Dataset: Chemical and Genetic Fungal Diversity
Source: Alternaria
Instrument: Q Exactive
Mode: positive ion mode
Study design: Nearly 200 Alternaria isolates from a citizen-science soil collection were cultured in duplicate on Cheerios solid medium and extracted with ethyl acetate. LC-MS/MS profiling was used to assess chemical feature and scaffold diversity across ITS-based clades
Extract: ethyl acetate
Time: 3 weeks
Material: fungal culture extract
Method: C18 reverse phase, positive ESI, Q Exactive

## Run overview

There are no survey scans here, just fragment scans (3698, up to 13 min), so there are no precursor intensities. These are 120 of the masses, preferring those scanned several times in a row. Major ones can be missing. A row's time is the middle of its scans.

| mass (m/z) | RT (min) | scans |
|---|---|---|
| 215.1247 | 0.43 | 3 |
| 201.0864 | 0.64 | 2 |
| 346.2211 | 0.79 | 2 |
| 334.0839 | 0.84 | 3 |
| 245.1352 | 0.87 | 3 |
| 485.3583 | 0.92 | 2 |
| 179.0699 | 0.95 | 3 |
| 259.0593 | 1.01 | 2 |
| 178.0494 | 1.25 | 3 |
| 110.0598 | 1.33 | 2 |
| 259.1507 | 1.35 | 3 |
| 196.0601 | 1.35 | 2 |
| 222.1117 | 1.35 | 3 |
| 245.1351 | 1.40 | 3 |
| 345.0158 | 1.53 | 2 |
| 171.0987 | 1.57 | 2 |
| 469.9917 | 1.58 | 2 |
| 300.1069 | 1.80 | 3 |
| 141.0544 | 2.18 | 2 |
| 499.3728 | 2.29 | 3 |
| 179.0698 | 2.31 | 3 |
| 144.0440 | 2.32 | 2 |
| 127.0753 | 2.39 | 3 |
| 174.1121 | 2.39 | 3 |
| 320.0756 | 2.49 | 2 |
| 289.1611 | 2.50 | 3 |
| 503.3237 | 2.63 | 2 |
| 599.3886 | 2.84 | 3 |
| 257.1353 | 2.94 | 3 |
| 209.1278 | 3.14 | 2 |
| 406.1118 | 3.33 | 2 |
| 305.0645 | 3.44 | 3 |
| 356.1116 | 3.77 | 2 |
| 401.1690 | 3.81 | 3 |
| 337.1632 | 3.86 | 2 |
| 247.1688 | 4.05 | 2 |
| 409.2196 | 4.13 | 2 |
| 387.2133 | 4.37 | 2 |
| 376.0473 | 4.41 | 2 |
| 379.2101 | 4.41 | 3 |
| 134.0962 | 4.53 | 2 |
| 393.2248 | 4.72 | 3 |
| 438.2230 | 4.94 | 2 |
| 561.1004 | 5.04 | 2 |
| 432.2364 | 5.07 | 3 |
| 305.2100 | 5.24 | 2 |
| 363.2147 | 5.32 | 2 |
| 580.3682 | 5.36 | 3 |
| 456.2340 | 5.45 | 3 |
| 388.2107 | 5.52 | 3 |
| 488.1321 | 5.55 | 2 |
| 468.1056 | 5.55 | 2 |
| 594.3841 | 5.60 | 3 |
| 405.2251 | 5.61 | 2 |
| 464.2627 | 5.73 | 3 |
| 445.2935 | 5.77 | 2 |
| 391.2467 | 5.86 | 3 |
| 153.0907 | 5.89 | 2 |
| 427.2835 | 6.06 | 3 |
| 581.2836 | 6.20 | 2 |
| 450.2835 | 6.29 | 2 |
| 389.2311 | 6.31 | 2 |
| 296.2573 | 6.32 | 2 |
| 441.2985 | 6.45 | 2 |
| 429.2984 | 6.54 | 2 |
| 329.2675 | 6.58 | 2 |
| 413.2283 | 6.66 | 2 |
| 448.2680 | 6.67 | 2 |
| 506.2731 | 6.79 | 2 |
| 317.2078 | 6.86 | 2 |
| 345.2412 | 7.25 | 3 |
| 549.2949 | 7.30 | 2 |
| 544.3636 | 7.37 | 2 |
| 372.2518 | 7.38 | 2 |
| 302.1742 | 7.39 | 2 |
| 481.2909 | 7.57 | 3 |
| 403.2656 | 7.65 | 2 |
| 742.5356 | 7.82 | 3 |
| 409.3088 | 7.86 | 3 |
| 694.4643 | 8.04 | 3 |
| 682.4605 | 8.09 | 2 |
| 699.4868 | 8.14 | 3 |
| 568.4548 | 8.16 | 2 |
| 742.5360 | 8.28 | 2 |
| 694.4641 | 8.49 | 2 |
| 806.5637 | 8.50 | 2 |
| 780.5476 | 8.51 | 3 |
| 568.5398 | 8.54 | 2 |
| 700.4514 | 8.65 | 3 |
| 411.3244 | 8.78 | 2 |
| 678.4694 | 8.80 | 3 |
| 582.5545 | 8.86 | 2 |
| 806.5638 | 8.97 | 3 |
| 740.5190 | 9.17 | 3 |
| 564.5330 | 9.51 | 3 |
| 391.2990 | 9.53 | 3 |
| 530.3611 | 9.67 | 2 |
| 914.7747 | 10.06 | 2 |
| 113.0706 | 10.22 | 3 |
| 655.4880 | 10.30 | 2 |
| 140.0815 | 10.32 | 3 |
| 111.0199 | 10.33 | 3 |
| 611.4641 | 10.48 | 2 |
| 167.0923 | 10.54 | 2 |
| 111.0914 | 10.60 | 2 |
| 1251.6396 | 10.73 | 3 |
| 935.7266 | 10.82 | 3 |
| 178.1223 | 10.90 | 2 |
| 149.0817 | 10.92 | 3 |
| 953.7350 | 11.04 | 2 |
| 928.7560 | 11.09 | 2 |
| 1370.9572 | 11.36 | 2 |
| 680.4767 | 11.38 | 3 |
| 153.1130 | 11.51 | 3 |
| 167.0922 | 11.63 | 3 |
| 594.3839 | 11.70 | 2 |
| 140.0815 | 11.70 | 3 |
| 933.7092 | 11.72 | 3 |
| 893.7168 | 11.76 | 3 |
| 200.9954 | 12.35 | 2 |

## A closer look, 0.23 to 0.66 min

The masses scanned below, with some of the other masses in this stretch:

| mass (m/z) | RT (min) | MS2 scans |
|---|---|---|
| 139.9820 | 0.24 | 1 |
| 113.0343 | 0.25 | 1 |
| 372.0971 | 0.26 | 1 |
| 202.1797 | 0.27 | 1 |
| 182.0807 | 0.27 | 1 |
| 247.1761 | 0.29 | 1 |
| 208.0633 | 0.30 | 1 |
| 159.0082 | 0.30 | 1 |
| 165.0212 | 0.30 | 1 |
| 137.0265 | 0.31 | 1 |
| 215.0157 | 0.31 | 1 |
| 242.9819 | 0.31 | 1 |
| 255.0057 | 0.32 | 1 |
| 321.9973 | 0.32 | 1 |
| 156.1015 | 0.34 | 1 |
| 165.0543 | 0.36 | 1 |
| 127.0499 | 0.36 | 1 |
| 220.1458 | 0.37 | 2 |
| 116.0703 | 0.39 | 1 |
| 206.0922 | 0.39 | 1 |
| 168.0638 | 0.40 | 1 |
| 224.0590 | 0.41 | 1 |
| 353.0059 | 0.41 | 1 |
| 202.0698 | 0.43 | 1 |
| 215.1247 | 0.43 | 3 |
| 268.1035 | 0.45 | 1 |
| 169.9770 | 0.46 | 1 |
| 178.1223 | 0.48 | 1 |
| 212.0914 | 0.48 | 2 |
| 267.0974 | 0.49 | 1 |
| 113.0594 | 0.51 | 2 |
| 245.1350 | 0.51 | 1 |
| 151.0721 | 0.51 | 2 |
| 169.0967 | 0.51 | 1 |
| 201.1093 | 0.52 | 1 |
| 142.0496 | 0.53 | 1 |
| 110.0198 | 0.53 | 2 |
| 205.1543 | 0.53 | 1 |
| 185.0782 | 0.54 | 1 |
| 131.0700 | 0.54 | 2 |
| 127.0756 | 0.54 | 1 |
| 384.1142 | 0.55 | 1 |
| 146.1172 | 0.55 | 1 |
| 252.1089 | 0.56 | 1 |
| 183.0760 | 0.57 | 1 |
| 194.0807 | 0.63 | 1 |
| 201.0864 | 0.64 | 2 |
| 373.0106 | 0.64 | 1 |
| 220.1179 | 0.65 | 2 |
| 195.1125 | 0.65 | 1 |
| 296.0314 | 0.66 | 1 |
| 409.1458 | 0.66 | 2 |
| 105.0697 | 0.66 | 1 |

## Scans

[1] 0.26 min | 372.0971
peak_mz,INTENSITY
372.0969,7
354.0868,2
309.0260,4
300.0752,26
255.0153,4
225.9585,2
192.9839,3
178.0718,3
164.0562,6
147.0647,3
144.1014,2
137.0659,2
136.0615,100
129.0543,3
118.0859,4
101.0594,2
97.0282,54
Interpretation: C13H18N5O6S+; most likely C13H17N5O6S as [M+H]+. No structure assigned. (p = 0.97). Class: 5'-deoxyribonucleosides.
Ranked candidates for C13H17N5O6S [M+H]+: Nc1ncnc2c1ncn2C1OC(CS(=O)CCC(=O)O)C(O)C1O (in silico), p=12% | not listed, p=88%
Peak formulas, by exact mass: 97.0282: C5H5O2+ | 118.0859: C5H12NO2+ | 136.0615: C5H6N5+ | 164.0562: C6H6N5O+ | 300.0752: C10H14N5O4S+ | 372.0969: C13H18N5O6S+ precursor

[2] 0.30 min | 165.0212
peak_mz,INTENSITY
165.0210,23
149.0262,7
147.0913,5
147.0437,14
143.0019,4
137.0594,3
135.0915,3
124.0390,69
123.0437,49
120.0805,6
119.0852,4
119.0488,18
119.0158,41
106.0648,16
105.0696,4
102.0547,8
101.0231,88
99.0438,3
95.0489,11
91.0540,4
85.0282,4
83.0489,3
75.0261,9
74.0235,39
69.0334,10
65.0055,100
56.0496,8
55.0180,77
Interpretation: C5H9O4S+; most likely C5H8O4S as [M+H]+. No structure assigned. (p = 0.90).
Ranked candidates for C5H8O4S [M+H]+: danosteine, O=C(O)CCSCC(=O)O, p=25% | 4-(methylsulfanyloxymethyl)-1,3-dioxolan-2-one, CSOCC1COC(=O)O1, p=10% | not listed, p=65%
Peak formulas, by exact mass: 55.0180: C3H3O+ | 65.0055: CH5OS+ | 69.0334: C4H5O+ | 85.0282: C4H5O2+ | 101.0231: C4H5O3+ | 119.0158: C4H7O2S+ | 165.0210: C5H9O4S+ precursor

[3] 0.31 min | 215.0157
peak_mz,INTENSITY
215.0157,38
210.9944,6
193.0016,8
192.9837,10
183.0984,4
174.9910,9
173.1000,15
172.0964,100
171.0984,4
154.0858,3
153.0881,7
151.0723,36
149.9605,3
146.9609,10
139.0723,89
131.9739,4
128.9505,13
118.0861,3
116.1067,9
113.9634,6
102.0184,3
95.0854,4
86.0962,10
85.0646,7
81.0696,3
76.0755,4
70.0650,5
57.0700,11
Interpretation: Best ion formula, uncertain: C6H8NaO7+. The call may need more than this one scan. Much of the strong signal is not assigned to this ion.

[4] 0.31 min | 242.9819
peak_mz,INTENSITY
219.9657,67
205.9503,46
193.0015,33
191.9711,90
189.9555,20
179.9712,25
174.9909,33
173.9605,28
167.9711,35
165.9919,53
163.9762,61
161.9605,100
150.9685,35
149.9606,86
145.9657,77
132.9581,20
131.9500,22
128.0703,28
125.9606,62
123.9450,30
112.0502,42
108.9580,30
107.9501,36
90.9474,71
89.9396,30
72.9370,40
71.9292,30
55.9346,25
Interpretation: Reads as inorganic or metal-containing ion. (p = 0.80)

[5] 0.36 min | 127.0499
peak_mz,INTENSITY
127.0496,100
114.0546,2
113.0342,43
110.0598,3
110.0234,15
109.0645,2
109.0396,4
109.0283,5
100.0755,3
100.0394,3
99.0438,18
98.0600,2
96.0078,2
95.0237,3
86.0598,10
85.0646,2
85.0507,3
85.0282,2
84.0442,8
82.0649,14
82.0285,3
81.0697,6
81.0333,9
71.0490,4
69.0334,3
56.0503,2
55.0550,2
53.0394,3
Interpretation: C5H7N2O2+; most likely C5H6N2O2 as [M+H]+. No structure assigned. (p = 0.94). Class: Diazines.
Ranked candidates for C5H6N2O2 [M+H]+: Thymine, Cc1cnc(O)nc1O, p=23% | 6-methyl-1H-pyrimidine-2,4-dione, Cc1cc(=O)[nH]c(=O)[nH]1, p=3% | not listed, p=74%
Peak formulas, by exact mass: 55.0550: C4H7+ | 56.0503: C3H6N+ | 69.0334: C4H5O+ | 71.0490: C4H7O+ | 82.0285: C4H4NO+ | 84.0442: C4H6NO+ | 85.0282: C4H5O2+ | 95.0237: C4H3N2O+ | 100.0394: C4H6NO2+ | 109.0396: C5H5N2O+ | 110.0234: C5H4NO2+ | 113.0342: C4H5N2O2+ | 127.0496: C5H7N2O2+ precursor

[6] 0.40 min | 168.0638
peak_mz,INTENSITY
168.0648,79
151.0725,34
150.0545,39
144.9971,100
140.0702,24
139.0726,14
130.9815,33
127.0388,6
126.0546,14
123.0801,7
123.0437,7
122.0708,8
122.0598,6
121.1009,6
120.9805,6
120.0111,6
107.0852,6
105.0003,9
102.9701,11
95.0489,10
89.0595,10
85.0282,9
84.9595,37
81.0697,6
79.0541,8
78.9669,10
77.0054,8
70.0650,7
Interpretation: Low-mass fragments fit 140.0702 C7H10NO2+, 127.0388 C6H7O3+, 126.0546 C6H8NO2+, 123.0437 C7H7O2+, 122.0708 C6H8N3+, 122.0598 C7H8NO+, 95.0489 C6H7O+, 89.0595 C4H9O2+, 85.0282 C4H5O2+, 81.0697 C6H9+, 79.0541 C6H7+, 70.0650 C4H8N+.

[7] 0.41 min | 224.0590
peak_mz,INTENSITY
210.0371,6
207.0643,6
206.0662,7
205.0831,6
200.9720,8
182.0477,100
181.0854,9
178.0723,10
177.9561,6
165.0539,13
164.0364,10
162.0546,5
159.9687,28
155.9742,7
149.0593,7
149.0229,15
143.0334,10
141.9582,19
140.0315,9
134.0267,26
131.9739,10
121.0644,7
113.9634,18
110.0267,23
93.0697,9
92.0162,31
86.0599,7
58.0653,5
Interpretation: Precursor loses C2H2O to 182.0477, C5H8O4 to 92.0162. Low-mass fragments fit 121.0644 C8H9O+, 93.0697 C7H9+, 86.0599 C4H8NO+, 58.0653 C3H8N+.

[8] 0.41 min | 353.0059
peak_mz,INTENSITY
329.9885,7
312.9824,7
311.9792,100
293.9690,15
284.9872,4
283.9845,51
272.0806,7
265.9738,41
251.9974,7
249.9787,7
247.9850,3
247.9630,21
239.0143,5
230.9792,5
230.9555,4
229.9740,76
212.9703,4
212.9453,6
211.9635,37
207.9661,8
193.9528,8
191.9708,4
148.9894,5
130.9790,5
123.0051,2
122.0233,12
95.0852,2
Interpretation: Reads as inorganic or metal-containing ion. (p = 0.65)

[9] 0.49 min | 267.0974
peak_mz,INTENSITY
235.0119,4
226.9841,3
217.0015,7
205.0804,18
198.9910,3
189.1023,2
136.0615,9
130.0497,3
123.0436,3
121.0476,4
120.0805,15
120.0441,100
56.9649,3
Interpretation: [M+H]+ of C12H14N2O5; probably Aminobenzoyl-glutamate, Nc1ccc(C(=O)NC(CCC(=O)O)C(=O)O)cc1 or a near isomer. (p = 0.79). Class: Carboxylic acids and derivatives.
Ranked candidates for C12H14N2O5 [M+H]+: Aminobenzoyl-glutamate, Nc1ccc(C(=O)NC(CCC(=O)O)C(=O)O)cc1, p=38% | not listed, p=62%
Peak formulas, by exact mass: 120.0441: C7H6NO+ | 120.0805: C8H10N+

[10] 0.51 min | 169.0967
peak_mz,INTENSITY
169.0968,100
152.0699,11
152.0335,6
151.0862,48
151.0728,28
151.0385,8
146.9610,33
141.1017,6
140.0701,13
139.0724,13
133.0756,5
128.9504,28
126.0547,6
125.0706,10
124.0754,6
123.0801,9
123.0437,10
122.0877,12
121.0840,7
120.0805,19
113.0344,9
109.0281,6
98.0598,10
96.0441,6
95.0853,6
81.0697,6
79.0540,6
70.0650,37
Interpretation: Tentatively Cyclo(-Ala-Pro), CC1N=C(O)C2CCCN2C1=O (C8H12N2O2, [M+H]+). (p = 0.60).
Ranked candidates for C8H12N2O2 [M+H]+: Cyclo(-Ala-Pro), CC1N=C(O)C2CCCN2C1=O, p=60% | not listed, p=40%
Peak formulas, by exact mass: 70.0650: C4H8N+ | 79.0540: C6H7+ | 81.0697: C6H9+ | 95.0853: C7H11+ | 96.0441: C5H6NO+ | 98.0598: C5H8NO+ | 109.0281: C6H5O2+ | 113.0344: C4H5N2O2+ | 123.0437: C7H7O2+ | 124.0754: C7H10NO+ | 125.0706: C6H9N2O+ | 126.0547: C6H8NO2+ | 133.0756: C8H9N2+ | 140.0701: C7H10NO2+ | 141.1017: C7H13N2O+ | 151.0862: C8H11N2O+ | 152.0699: C8H10NO2+ | 169.0968: C8H13N2O2+ precursor

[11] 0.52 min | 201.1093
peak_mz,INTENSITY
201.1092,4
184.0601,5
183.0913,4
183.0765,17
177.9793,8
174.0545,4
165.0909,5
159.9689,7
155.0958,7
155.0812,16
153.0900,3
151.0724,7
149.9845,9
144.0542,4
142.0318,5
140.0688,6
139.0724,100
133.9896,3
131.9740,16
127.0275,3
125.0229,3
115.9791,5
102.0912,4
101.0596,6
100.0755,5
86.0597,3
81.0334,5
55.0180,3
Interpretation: Best ion formula, uncertain: C6H13N6O2+. This scan alone may not settle the call. (p = 0.72).
Ranked candidates for C6H12N6O2 [M+H]+: COCNc1nc(N)nc(NCO)n1, p=15% | not listed, p=85%

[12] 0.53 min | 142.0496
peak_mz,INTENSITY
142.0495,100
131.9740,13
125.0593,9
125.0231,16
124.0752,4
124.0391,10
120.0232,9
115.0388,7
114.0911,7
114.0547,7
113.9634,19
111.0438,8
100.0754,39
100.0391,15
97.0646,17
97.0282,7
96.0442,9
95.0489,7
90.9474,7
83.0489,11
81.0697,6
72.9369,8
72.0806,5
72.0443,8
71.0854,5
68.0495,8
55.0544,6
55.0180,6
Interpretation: Ion formula C6H8NO3+; adduct and structure open. This scan alone may not settle the call.

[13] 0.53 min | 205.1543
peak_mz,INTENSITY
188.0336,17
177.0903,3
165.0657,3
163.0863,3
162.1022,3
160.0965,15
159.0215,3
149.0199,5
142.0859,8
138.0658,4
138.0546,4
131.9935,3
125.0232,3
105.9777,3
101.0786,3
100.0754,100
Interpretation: Ion formula C9H21N2O3+; adduct and structure open. (p = 0.94).
Peak formulas, by exact mass: 100.0754: C5H10NO+ | 142.0859: C7H12NO2+ | 160.0965: C7H14NO3+

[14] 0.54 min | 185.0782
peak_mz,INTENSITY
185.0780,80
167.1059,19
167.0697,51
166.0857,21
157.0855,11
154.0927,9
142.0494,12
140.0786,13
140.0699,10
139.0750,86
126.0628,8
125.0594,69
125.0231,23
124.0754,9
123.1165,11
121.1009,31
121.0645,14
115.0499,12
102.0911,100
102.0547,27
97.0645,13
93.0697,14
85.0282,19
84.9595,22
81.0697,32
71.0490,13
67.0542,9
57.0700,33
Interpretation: Ion formula C7H14NaO4+; adduct and structure open. This ion alone may not settle the call.

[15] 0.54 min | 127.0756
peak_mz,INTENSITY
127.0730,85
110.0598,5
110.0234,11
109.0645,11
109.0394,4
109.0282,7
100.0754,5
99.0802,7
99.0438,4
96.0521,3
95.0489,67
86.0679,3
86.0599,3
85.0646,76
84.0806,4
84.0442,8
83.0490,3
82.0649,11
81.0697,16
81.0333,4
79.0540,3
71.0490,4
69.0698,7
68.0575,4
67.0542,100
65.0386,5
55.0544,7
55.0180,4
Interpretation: Precursor loses CH4O to 95.0489, C2H2O to 85.0646, CH2O2 to 81.0697, C2H4O2 to 67.0542. Low-mass fragments fit 109.0645 C7H9O+, 99.0802 C6H11O+, 95.0489 C6H7O+, 85.0646 C5H9O+, 84.0442 C4H6NO+, 82.0649 C5H8N+, 81.0697 C6H9+, 69.0698 C5H9+, 67.0542 C5H7+, 55.0544 C4H7+.

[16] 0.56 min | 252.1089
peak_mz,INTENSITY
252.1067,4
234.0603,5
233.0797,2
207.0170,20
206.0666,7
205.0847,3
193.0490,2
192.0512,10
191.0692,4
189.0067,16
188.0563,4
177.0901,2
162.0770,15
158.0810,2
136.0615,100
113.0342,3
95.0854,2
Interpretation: C10H14N5O3+; most likely C10H13N5O3 as [M+H]+. No structure assigned. (p = 0.86).
Ranked candidates for C10H13N5O3 [M+H]+: cordycepin, Nc1ncnc2c1ncn2C1OC(CO)CC1O, p=19% | not listed, p=81%
Peak formulas, by exact mass: 136.0615: C5H6N5+ | 162.0770: C7H8N5+ | 192.0512: C7H6N5O2+ | 206.0666: C8H8N5O2+ | 252.1067: C10H14N5O3+ precursor

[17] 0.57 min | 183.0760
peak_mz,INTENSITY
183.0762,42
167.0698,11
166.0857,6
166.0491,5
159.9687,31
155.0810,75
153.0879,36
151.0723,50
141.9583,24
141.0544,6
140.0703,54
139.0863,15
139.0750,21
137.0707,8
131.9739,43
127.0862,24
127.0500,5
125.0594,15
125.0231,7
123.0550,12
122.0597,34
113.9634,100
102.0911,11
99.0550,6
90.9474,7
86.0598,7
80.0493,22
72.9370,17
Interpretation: Best ion formula, uncertain: C8H11N2O3+.

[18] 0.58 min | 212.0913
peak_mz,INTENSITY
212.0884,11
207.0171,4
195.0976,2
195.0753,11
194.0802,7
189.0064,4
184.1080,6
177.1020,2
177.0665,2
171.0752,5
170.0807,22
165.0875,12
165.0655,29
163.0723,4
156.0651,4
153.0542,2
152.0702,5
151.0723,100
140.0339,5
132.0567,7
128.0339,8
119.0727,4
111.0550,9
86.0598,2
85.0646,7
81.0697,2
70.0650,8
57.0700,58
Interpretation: Best ion formula, uncertain: C10H14NO4+. Much of the strong signal is not assigned to this ion.

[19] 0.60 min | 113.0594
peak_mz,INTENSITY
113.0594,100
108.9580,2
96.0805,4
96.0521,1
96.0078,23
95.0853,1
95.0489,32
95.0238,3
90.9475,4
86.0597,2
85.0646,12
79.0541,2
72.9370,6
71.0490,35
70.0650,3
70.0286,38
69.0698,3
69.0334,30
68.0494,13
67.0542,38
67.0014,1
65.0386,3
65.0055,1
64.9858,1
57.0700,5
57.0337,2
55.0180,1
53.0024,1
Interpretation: Ion formula C6H9O2+; adduct and structure open. (p = 1.00).
Ranked candidates for C6H10O3 [M+H-H2O]+: (Hydroxyethyl)methacrylate, C=C(C)C(=O)OCCO, p=14% | not listed, p=86%
Peak formulas, by exact mass: 57.0337: C3H5O+ | 57.0700: C4H9+ | 65.0386: C5H5+ | 67.0542: C5H7+ | 69.0334: C4H5O+ | 69.0698: C5H9+ | 71.0490: C4H7O+ | 85.0646: C5H9O+ | 95.0489: C6H7O+ | 113.0594: C6H9O2+ precursor

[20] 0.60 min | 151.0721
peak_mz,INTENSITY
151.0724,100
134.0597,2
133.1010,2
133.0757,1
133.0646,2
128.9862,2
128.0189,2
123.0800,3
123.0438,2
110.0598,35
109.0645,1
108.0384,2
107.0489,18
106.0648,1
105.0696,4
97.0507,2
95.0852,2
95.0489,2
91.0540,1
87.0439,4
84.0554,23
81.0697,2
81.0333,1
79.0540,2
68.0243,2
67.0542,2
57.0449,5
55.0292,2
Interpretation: Best ion formula, uncertain: C7H12NaO2+. This ion alone may not settle the call.

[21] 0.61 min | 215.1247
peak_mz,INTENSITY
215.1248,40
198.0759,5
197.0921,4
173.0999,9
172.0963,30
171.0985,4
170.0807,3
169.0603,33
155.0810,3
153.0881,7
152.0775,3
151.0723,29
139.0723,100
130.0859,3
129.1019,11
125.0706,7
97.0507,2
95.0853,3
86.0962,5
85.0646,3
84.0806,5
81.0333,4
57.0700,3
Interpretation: Best ion formula, uncertain: C7H15N6O2+. (p = 0.59).
Ranked candidates for C7H14N6O2 [M+H]+: 2-N,4-N-bis(methoxymethyl)-1,3,5-triazine-2,4,6-triamine, COCNc1nc(N)nc(NCOC)n1, p=20% | 2-N,2-N-bis(methoxymethyl)-1,3,5-triazine-2,4,6-triamine, COCN(COC)c1nc(N)nc(N)n1, p=9% | not listed, p=71%

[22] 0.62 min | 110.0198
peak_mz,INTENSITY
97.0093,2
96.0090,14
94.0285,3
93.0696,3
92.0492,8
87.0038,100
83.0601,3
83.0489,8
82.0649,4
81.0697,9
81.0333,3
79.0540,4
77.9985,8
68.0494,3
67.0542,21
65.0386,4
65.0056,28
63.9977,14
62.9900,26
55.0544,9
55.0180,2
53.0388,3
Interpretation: No confident match or formula.

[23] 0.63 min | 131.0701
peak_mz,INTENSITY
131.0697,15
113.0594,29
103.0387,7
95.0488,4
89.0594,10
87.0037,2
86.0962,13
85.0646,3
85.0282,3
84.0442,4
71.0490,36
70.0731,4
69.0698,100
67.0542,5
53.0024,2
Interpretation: [M+H]+, C6H10O3, CC1(O)CCOC(=O)C1, Mevalolactone [level 2] Isomers are not excluded. Compound class: Lactones.
Peak formulas, by exact mass: 53.0024: C3HO+ | 67.0542: C5H7+ | 69.0698: C5H9+ | 71.0490: C4H7O+ | 85.0282: C4H5O2+ | 85.0646: C5H9O+ | 89.0594: C4H9O2+ | 95.0488: C6H7O+ | 103.0387: C4H7O3+ | 113.0594: C6H9O2+ | 131.0697: C6H11O3+ precursor

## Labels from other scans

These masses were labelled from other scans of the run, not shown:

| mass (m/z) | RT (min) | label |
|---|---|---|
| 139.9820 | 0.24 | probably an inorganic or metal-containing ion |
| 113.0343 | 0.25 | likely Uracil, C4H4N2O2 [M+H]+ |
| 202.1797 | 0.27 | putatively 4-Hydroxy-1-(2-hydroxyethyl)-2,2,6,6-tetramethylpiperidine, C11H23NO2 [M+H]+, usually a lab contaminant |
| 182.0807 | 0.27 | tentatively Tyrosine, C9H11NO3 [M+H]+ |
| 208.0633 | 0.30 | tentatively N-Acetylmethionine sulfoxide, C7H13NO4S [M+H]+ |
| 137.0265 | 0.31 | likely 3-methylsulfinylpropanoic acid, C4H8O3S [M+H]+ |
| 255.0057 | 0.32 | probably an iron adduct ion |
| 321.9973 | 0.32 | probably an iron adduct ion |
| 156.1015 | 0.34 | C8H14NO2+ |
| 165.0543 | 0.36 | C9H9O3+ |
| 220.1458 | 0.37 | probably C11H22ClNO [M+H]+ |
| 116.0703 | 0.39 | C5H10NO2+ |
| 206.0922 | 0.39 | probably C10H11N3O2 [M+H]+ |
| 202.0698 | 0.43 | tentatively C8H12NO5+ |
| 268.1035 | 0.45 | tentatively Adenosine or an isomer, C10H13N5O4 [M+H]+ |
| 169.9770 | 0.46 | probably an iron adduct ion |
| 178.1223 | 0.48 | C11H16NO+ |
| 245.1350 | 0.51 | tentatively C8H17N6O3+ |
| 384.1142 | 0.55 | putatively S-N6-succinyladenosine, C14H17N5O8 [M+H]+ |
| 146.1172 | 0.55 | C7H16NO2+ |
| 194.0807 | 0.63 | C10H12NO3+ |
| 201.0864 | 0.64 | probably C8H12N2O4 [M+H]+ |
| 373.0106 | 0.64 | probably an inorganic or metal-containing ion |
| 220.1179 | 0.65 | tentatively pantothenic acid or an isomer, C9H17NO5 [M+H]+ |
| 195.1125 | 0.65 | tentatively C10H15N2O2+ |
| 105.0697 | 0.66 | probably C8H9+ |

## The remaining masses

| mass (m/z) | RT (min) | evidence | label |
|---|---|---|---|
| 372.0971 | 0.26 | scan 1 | probably C13H17N5O6S [M+H]+ |
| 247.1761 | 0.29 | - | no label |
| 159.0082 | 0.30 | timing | probably [M+Na]+ of the molecule that gives 137.0265 (likely 3-methylsulfinylpropanoic acid) |
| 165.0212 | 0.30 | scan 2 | probably C5H8O4S [M+H]+ |
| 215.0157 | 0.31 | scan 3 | tentatively C6H8NaO7+ (the spectrum may be mixed) |
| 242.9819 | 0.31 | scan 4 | probably an inorganic or metal-containing ion |
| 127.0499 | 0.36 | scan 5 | probably C5H6N2O2 [M+H]+ |
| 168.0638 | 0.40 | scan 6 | no label |
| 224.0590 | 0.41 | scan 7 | no label |
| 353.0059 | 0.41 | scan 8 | probably an inorganic or metal-containing ion |
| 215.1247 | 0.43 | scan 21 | tentatively C7H15N6O2+ |
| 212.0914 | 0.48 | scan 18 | tentatively C10H14NO4+ (the spectrum may be mixed) |
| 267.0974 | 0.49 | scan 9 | likely Aminobenzoyl-glutamate or an isomer, C12H14N2O5 [M+H]+ |
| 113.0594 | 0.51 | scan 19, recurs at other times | C6H9O2+ (perhaps background, or a peak's tail) |
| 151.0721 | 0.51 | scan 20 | tentatively C7H12NaO2+ |
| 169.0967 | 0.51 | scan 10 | tentatively Cyclo(-Ala-Pro), C8H12N2O2 [M+H]+ |
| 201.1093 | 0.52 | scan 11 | tentatively C6H13N6O2+ |
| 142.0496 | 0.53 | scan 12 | probably C6H8NO3+ |
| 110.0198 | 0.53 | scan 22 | no label |
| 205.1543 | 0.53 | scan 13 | C9H21N2O3+ |
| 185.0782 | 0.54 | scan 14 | probably C7H14NaO4+ |
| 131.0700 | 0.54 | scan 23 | putatively Mevalolactone, C6H10O3 [M+H]+ |
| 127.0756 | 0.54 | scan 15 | no label |
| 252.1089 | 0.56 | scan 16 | probably C10H13N5O3 [M+H]+ |
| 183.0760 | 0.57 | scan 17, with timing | probably [M+H-H2O]+ of the molecule that gives 201.0864 (C8H12N2O4) |
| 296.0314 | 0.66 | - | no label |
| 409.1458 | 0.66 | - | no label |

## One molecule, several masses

- At 0.31 min, 2 masses probably come from one molecule, likely 3-methylsulfinylpropanoic acid (C4H8O3S): 137.0265 [M+H]+ and 159.0082 [M+Na]+.
- At 0.64 min, 2 masses probably come from one molecule, C8H12N2O4: 201.0864 [M+H]+ and 183.0760 [M+H-H2O]+.